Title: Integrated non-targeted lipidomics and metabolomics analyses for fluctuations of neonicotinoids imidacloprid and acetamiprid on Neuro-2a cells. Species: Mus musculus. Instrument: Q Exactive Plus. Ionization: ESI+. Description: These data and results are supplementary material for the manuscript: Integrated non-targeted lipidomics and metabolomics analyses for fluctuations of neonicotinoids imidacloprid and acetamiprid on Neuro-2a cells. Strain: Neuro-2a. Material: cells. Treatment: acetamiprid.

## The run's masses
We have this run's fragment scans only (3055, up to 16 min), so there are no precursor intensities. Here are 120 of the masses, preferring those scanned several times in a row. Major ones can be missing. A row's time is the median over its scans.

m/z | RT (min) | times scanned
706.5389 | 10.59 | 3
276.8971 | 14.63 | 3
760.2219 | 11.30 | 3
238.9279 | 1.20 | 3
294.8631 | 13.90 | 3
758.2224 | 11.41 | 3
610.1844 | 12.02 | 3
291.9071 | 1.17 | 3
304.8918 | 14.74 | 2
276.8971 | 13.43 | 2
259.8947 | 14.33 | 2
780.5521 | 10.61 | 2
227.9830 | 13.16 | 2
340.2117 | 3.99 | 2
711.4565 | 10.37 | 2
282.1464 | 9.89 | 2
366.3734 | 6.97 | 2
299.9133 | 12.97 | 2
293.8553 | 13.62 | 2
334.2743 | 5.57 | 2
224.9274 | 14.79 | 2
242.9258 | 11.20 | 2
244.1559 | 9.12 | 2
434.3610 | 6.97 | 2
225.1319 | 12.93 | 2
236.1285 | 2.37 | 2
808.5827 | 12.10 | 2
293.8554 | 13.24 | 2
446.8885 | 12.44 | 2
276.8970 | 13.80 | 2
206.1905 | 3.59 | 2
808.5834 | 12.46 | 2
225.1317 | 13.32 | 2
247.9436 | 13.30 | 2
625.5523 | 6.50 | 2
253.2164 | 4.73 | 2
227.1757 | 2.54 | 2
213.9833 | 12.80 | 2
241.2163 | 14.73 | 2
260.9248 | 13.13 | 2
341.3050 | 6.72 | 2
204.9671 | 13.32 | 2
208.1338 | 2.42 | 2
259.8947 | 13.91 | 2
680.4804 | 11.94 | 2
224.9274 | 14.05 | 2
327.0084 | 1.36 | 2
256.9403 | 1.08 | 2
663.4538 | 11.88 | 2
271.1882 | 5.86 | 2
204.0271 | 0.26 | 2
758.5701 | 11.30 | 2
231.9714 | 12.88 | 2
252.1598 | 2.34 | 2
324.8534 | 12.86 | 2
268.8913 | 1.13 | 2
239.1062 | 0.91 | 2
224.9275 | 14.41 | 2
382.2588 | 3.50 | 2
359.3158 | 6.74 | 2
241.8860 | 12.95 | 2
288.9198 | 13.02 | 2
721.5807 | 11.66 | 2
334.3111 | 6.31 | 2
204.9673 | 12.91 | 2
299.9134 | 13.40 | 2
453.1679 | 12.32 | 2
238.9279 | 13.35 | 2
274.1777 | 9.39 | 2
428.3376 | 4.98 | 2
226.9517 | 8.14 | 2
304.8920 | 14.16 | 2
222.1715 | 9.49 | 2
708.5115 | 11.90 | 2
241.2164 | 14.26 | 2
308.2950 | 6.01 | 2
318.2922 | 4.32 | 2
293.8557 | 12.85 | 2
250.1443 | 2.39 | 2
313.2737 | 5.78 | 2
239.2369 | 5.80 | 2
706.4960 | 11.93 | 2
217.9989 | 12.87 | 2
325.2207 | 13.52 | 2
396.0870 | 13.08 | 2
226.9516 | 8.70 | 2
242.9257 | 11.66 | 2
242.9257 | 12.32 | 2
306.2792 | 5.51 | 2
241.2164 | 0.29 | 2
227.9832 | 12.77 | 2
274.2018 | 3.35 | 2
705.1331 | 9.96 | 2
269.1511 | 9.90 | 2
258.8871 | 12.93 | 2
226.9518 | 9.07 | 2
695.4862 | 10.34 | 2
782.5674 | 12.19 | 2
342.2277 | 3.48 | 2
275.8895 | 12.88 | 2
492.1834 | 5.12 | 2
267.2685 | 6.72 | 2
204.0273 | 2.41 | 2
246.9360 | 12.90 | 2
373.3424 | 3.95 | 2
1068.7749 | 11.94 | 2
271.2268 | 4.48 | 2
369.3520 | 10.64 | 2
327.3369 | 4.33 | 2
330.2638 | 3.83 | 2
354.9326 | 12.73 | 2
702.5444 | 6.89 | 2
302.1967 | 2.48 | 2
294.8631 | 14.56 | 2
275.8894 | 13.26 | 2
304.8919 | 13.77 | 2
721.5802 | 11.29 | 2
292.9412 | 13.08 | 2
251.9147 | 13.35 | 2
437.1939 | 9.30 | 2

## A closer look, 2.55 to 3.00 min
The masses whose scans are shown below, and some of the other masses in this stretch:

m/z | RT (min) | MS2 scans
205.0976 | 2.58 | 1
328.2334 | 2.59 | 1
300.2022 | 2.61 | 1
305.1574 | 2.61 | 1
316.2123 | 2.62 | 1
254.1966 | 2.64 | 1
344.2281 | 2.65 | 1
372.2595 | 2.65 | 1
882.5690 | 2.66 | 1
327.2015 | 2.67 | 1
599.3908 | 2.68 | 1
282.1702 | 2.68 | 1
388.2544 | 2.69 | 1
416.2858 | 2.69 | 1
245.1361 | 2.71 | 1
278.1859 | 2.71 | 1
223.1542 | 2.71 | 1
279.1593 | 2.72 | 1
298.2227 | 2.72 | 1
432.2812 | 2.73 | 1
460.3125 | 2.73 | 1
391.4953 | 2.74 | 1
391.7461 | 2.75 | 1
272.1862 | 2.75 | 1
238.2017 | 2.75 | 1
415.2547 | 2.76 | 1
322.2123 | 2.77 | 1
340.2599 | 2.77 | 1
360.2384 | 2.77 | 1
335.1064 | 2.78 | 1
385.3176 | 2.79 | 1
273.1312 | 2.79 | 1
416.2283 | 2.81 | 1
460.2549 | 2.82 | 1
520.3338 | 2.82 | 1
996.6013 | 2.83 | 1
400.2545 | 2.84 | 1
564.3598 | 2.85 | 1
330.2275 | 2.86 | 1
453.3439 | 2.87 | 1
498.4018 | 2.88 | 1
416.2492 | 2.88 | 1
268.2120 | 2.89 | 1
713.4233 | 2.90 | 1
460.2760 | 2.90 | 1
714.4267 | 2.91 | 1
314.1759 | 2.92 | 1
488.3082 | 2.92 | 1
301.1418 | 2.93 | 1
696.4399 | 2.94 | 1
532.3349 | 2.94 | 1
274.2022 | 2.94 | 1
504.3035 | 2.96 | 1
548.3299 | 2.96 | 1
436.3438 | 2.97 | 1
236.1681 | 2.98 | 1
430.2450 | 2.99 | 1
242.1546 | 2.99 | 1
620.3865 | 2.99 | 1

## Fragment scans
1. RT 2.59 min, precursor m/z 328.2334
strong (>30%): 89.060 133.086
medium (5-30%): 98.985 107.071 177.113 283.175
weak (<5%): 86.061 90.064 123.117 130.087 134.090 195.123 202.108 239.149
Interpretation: C14H34NO7+; most likely C14H30O7 as [M+NH4]+. No structure assigned. A better scan would help confirm this. Estimated probability 0.87.
Ranked candidates for C14H30O7 [M+NH4]+: CCOCCOCCOCCOCCOCCOCCO 0.39; CCC(O)COCCOCCOCCOCCOCCO 0.03; other 0.58
Peaks: 283.175 = C12H27O7+ (C2H7N lost); 195.123 = C8H19O5+; 177.113 = C8H17O4+; 133.086 = C6H13O3+; 107.071 = C4H11O3+; 89.060 = C4H9O2+

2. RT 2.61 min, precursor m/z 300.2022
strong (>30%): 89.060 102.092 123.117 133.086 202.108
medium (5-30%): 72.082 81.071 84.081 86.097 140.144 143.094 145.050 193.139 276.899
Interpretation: Tentative composition C12H30NO7+. Estimated probability 0.88.
Peaks: 202.108 = C9H16NO4+; 145.050 = C6H9O4+; 133.086 = C6H13O3+; 123.117 = C9H15+; 89.060 = C4H9O2+; 81.071 = C6H9+

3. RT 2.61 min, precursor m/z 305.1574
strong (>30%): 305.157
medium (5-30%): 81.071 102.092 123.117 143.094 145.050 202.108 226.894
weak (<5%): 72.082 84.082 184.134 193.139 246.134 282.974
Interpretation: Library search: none. No formula scored well. Small ions: 123.117 C9H15+, 102.092 C5H12NO+, 84.082 C5H10N+, 81.071 C6H9+, 72.082 C4H10N+. Commonly read as 84.082 (lysine or pipecolate immonium), though other structures fit.

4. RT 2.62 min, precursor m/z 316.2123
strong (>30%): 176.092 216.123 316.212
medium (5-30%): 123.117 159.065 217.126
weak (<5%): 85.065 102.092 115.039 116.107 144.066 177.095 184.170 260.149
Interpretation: Tentatively COC(=O)CCC(=O)OCCN1C(C)(C)CC(O)CC1(C)C (C16H29NO5, [M+H]+). Estimated probability 0.65.
Ranked candidates for C16H29NO5 [M+H]+: COC(=O)CCC(=O)OCCN1C(C)(C)CC(O)CC1(C)C 0.65; C=C(CC(=O)OC)OOCCN1C(C)(C)CC(O)CC1(C)C 0.06; COC(=O)CCC(=O)OCCN1C(C)(C)CCC(O)C1(C)C 0.03; other 0.26
Peaks: 316.212 = precursor; 216.123 = C10H18NO4+; 176.092 = C7H14NO4+; 159.065 = C7H11O4+; 123.117 = C9H15+

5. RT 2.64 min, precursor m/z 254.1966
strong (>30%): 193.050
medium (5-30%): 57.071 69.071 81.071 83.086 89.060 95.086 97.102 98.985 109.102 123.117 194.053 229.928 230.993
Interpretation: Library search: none. No formula scored well.

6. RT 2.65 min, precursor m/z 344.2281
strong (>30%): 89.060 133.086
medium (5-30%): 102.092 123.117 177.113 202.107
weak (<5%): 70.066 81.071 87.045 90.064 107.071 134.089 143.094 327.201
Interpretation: heptaethylene glycol, OCCOCCOCCOCCOCCOCCOCCO; C14H30O8, [M+NH4]+. No standard was run. Estimated probability 0.93.
Ranked candidates for C14H30O8 [M+NH4]+: heptaethylene glycol, OCCOCCOCCOCCOCCOCCOCCO 0.93; other 0.07
Peaks: 177.113 = C8H17O4+ from *CCOCCOCCOCCO; 133.086 = C6H13O3+ from *CCOCCOCCO; 123.117 = C9H15+; 107.071 = C4H11O3+ from *OCCOCCO; 89.060 = C4H9O2+ from *CCOCCO

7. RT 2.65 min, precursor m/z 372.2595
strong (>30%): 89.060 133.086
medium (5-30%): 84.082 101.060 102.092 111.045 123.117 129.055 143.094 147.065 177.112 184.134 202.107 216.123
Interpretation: C16H38NO8+; most likely C16H34O8 as [M+NH4]+. No structure assigned. A better scan would help confirm this. Estimated probability 0.89.
Ranked candidates for C16H34O8 [M+NH4]+: CCOCCOCCOCCOCCOCCOCCOCCO 0.26; other 0.74
Peaks: 202.107 = C9H16NO4+; 184.134 = C10H18NO2+; 177.112 = C8H17O4+; 147.065 = C6H11O4+; 133.086 = C6H13O3+; 129.055 = C6H9O3+; 123.117 = C9H15+; 111.045 = C6H7O2+; 101.060 = C5H9O2+; 89.060 = C4H9O2+

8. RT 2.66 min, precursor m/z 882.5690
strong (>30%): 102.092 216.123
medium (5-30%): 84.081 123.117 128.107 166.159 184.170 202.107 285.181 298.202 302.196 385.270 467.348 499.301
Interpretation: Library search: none. No formula scored well. Small ions: 166.159 C11H20N+, 128.107 C7H14NO+, 123.117 C9H15+, 102.092 C5H12NO+, 84.081 C5H10N+. Commonly read as 84.081 (lysine or pipecolate immonium), though other structures fit.

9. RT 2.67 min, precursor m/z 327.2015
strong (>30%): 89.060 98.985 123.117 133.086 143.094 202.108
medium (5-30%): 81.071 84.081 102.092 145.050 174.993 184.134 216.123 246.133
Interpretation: Elutes with scan 6, and the two masses fit one molecule, C14H30O8, as [M+NH4]+ there and [M+H]+ here. Without that clue: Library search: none. No formula scored well. Small ions: 133.086 C6H13O3+, 123.117 C9H15+, 102.092 C5H12NO+, 89.060 C4H9O2+, 84.081 C5H10N+, 81.071 C6H9+. Commonly read as 133.086 (polyethylene glycol unit), 89.060 (polyethylene glycol unit), though other structures fit.

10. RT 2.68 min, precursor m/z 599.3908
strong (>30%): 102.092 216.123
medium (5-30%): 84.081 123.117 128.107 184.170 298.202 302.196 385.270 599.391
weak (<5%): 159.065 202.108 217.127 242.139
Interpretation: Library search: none. Ranked ion formulas (unconfirmed): C31H55N2O9+ 0.44. Small ions: 128.107 C7H14NO+, 123.117 C9H15+, 102.092 C5H12NO+, 84.081 C5H10N+.

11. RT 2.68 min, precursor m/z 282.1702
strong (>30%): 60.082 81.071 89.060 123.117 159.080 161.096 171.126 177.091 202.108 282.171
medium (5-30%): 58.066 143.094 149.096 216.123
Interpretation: Tentative composition C15H24NO4+. Estimated probability 0.86.
Peaks: 282.171 = precursor; 216.123 = C10H18NO4+ (C5H6 lost); 202.108 = C9H16NO4+ (C6H8 lost); 177.091 = C11H13O2+; 161.096 = C11H13O+; 149.096 = C10H13O+; 123.117 = C9H15+; 81.071 = C6H9+

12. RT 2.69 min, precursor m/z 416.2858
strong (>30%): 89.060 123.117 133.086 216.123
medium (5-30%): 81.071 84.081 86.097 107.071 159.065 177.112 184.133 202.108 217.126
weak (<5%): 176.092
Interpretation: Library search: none. No formula scored well. Small ions: 133.086 C6H13O3+, 123.117 C9H15+, 107.071 C4H11O3+, 89.060 C4H9O2+, 86.097 C5H12N+, 84.081 C5H10N+, 81.071 C6H9+. Commonly read as 133.086 (polyethylene glycol unit), 89.060 (polyethylene glycol unit), though other structures fit.

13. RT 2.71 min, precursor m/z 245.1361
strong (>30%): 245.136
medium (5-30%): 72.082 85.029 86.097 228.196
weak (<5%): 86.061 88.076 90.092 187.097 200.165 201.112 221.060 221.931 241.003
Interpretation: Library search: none. No formula scored well. Small ions: 90.092 C4H12NO+, 88.076 C4H10NO+, 86.097 C5H12N+, 86.061 C4H8NO+, 72.082 C4H10N+. Commonly read as 86.097 (leucine or isoleucine immonium), though other structures fit.

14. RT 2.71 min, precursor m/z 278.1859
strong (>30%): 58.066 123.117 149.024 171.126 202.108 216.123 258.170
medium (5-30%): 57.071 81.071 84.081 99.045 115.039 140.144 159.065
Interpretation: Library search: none. No formula scored well. Small ions: 140.144 C9H18N+, 123.117 C9H15+, 99.045 C5H7O2+, 84.081 C5H10N+, 81.071 C6H9+.

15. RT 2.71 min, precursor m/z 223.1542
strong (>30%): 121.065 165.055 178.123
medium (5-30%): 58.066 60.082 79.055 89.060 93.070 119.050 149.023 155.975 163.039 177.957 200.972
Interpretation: Tentative composition C10H23O5+. Some main peaks are unassigned, so the spectrum may be mixed.

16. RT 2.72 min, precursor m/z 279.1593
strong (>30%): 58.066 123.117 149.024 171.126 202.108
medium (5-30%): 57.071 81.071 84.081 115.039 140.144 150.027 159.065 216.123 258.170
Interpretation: Composition C16H23O4+; not identified further. A better scan would help confirm this. Some main peaks are unassigned, so the spectrum may be mixed.

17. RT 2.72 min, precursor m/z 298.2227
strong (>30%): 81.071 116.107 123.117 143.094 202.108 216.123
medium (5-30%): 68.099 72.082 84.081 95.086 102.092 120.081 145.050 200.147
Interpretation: Tentative composition C13H32NO6+. This spectrum alone may not be enough to confirm it. Estimated probability 0.65.
Peaks: 145.050 = C6H9O4+; 123.117 = C9H15+; 95.086 = C7H11+; 81.071 = C6H9+

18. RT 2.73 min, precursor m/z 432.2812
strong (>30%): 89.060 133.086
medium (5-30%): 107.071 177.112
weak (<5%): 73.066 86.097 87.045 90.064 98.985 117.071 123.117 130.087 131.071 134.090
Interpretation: [M+NH4]+ of C18H38O10, probably Nonaethylene glycol, OCCOCCOCCOCCOCCOCCOCCOCCOCCO. Estimated probability 0.86. Likely class: Organooxygen compounds.
Ranked candidates for C18H38O10 [M+NH4]+: Nonaethylene glycol, OCCOCCOCCOCCOCCOCCOCCOCCOCCO 0.86; other 0.14
Peaks: 177.112 = C8H17O4+ from *CCOCCOCCOCCO; 133.086 = C6H13O3+ from *CCOCCOCCO; 107.071 = C4H11O3+ from *OCCOCCO; 89.060 = C4H9O2+ from *CCOCCO; 87.045 = C4H7O2+

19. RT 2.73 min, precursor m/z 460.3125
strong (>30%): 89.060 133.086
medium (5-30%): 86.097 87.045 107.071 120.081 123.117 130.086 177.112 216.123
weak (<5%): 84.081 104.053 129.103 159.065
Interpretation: Tentative composition C20H46NO10+. Estimated probability 0.88. Likely class: Organooxygen compounds.
Peaks: 216.123 = C10H18NO4+; 177.112 = C8H17O4+; 133.086 = C6H13O3+; 123.117 = C9H15+; 107.071 = C4H11O3+; 89.060 = C4H9O2+; 87.045 = C4H7O2+

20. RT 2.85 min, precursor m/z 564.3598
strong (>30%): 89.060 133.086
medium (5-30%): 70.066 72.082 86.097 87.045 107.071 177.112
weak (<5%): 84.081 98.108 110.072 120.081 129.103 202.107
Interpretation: dodecaethylene glycol, OCCOCCOCCOCCOCCOCCOCCOCCOCCOCCOCCOCCO; C24H50O13, [M+NH4]+. No standard was run. Estimated probability 0.94.
Ranked candidates for C24H50O13 [M+NH4]+: dodecaethylene glycol, OCCOCCOCCOCCOCCOCCOCCOCCOCCOCCOCCOCCO 0.94; other 0.06
Peaks: 177.112 = C8H17O4+ from *CCOCCOCCOCCO; 133.086 = C6H13O3+ from *CCOCCOCCO; 107.071 = C4H11O3+ from *OCCOCCO; 89.060 = C4H9O2+ from *CCOCCO; 87.045 = C4H7O2+

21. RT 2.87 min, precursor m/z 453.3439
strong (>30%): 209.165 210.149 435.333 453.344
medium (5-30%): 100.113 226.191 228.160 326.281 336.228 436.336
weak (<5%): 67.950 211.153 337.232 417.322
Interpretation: Composition C24H45N4O4+; not identified further. Estimated probability 1.00. Likely class: Lactams.
Peaks: 453.344 = precursor; 435.333 = C24H43N4O3+ (H2O lost); 417.322 = C24H41N4O2+ (2 H2O lost); 336.228 = C18H30N3O3+; 326.281 = C18H36N3O2+; 228.160 = C12H22NO3+; 226.191 = C12H24N3O+; 210.149 = C12H20NO2+; 209.165 = C12H21N2O+; 100.113 = C6H14N+

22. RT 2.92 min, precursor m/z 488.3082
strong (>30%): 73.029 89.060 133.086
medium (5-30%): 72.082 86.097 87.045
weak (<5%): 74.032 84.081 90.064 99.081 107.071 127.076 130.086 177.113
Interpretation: Composition C21H46NO11+; not identified further. Estimated probability 0.96.
Ranked candidates: CCOC(=O)CCOCCOCCOCCOCCOCCOCCOCCOCCO as [M+NH4]+ 0.27; OCCOCCOCCOCCOCCOCCOCCOCCOCCOCC1CO1 as [M+NH4]+ 0.07; NCOCCOCCOCCOCCOCCOCCOCCOCCOCCOCCO as [M+H]+ 0.03; O=CCCOCCOCCOCCOCCOCCOCCOCCOCCOCCO as [M+NH4]+ (in silico) 0.03; other 0.60
Peaks: 177.113 = C8H17O4+; 133.086 = C6H13O3+; 89.060 = C4H9O2+; 87.045 = C4H7O2+; 73.029 = C3H5O2+

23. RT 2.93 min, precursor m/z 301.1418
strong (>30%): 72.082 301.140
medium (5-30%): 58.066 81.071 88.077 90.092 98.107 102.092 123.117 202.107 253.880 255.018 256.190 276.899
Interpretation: Tentative composition C16H22NaO4+. This ion alone may not settle the call. Some main peaks are unassigned, so the spectrum may be mixed.

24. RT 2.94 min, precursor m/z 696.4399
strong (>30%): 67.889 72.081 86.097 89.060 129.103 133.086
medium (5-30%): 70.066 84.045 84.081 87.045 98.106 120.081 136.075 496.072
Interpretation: Tentative composition C30H66NO16+. Estimated probability 0.67.
Peaks: 133.086 = C6H13O3+; 89.060 = C4H9O2+; 87.045 = C4H7O2+

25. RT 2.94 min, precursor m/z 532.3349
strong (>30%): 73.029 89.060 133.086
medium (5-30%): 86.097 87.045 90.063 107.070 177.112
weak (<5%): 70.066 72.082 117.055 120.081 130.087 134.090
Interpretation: Tentative composition C23H50NO12+. Estimated probability 0.59.
Ranked candidates for C23H46O12 [M+NH4]+: CCOC(=O)CCOCCOCCOCCOCCOCCOCCOCCOCCOCCO 0.18; OCCOCCOCCOCCOCCOCCOCCOCCOCCOCCOCC1CO1 0.17; O=CCCOCCOCCOCCOCCOCCOCCOCCOCCOCCOCCO (in silico) 0.04; other 0.61
Peaks: 177.112 = C8H17O4+; 133.086 = C6H13O3+; 107.070 = C4H11O3+; 89.060 = C4H9O2+; 87.045 = C4H7O2+; 73.029 = C3H5O2+

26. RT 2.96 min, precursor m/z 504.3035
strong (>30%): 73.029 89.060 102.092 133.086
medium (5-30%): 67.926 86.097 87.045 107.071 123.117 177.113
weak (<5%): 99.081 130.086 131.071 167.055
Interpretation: Composition C21H46NO12+; not identified further. Estimated probability 0.99.
Peaks: 177.113 = C8H17O4+; 133.086 = C6H13O3+; 123.117 = C9H15+; 107.071 = C4H11O3+; 99.081 = C6H11O+; 89.060 = C4H9O2+; 87.045 = C4H7O2+; 73.029 = C3H5O2+

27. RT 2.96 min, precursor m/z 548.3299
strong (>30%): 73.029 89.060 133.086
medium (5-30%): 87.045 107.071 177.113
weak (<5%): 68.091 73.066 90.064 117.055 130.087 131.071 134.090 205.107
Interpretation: C23H50NO13+; most likely C23H46O13 as [M+NH4]+. No structure assigned. Estimated probability 0.87.
Ranked candidates for C23H46O13 [M+NH4]+: O=COCCOCCOCCOCCOCCOCCOCCOCCOCCOCCOCCO (in silico) 0.20; other 0.80
Peaks: 177.113 = C8H17O4+; 133.086 = C6H13O3+; 117.055 = C5H9O3+; 107.071 = C4H11O3+; 89.060 = C4H9O2+; 87.045 = C4H7O2+; 73.029 = C3H5O2+

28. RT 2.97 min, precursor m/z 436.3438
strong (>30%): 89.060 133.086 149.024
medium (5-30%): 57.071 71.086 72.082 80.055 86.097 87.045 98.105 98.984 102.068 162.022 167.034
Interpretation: C26H46NO4+; most likely C26H42O4 as [M+NH4]+. No structure assigned. A better scan would help confirm this. Estimated probability 0.84.
Peaks: 167.034 = C8H7O4+; 149.024 = C8H5O3+; 87.045 = C4H7O2+; 71.086 = C5H11+; 57.071 = C4H9+

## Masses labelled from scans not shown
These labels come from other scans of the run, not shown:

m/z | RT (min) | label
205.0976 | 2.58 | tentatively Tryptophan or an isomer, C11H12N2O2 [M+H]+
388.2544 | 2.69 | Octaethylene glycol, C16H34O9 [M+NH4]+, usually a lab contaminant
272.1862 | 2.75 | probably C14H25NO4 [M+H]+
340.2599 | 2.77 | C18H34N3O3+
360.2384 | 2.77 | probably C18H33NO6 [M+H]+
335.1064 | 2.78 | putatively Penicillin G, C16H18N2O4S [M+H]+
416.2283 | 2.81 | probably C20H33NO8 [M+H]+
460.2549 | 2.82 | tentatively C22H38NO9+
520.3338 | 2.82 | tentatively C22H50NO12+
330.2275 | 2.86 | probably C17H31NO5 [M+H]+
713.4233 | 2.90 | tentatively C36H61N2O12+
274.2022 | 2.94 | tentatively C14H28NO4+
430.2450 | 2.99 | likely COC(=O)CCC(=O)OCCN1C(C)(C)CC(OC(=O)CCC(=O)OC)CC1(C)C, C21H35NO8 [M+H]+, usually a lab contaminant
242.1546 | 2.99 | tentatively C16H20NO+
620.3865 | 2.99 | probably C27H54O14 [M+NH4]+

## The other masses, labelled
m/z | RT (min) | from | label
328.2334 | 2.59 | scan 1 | probably C14H30O7 [M+NH4]+, in a PEG-type series, so probably a contaminant
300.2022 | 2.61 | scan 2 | tentatively C12H30NO7+, in a PEG-type series, so probably a contaminant
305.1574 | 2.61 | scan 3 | unlabelled
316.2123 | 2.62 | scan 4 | tentatively COC(=O)CCC(=O)OCCN1C(C)(C)CC(O)CC1(C)C, C16H29NO5 [M+H]+, usually a lab contaminant
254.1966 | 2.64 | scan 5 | unlabelled
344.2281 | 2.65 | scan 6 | heptaethylene glycol, C14H30O8 [M+NH4]+, usually a lab contaminant
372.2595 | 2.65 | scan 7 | probably C16H34O8 [M+NH4]+, in a PEG-type series, so probably a contaminant
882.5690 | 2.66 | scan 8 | unlabelled
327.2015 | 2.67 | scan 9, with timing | probably [M+H]+ of the molecule that gives 344.2281 (heptaethylene glycol), usually a lab contaminant
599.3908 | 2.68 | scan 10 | unlabelled
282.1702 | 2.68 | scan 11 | tentatively C15H24NO4+
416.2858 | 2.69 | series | probably a PEG-type polymer or detergent, in a series with steps of C2H4O
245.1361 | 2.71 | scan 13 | unlabelled
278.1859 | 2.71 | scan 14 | unlabelled
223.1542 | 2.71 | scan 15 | tentatively C10H23O5+ (the spectrum may be mixed)
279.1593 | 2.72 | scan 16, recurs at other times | probably C16H23O4+ (the spectrum may be mixed) (perhaps background, or a peak's tail)
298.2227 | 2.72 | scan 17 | tentatively C13H32NO6+
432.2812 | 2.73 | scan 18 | likely Nonaethylene glycol, C18H38O10 [M+NH4]+, usually a lab contaminant
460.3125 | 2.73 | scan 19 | tentatively C20H46NO10+, in a PEG-type series, so probably a contaminant
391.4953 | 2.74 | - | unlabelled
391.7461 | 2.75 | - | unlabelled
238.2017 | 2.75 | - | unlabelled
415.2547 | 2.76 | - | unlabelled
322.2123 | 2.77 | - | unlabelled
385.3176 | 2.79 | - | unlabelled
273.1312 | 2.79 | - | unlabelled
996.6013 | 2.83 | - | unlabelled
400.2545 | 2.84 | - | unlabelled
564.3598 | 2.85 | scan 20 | dodecaethylene glycol, C24H50O13 [M+NH4]+, usually a lab contaminant
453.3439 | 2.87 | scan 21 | C24H45N4O4+
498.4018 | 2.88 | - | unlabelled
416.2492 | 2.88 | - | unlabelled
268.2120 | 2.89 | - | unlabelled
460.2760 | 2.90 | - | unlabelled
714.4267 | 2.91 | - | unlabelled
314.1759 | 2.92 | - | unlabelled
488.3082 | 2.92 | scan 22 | C21H46NO11+
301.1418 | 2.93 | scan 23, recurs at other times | tentatively C16H22NaO4+ (the spectrum may be mixed) (perhaps background, or a peak's tail)
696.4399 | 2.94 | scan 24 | tentatively C30H66NO16+
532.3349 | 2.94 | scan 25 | tentatively C23H50NO12+
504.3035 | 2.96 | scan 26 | C21H46NO12+
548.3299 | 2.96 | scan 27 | probably C23H46O13 [M+NH4]+
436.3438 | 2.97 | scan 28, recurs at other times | probably C26H42O4 [M+NH4]+ (perhaps background, or a peak's tail)
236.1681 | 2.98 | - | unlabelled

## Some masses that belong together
- At 2.65 min, 2 masses probably come from one molecule, heptaethylene glycol (C14H30O8), usually a lab contaminant: 344.2281 [M+NH4]+ and 327.2015 [M+H]+.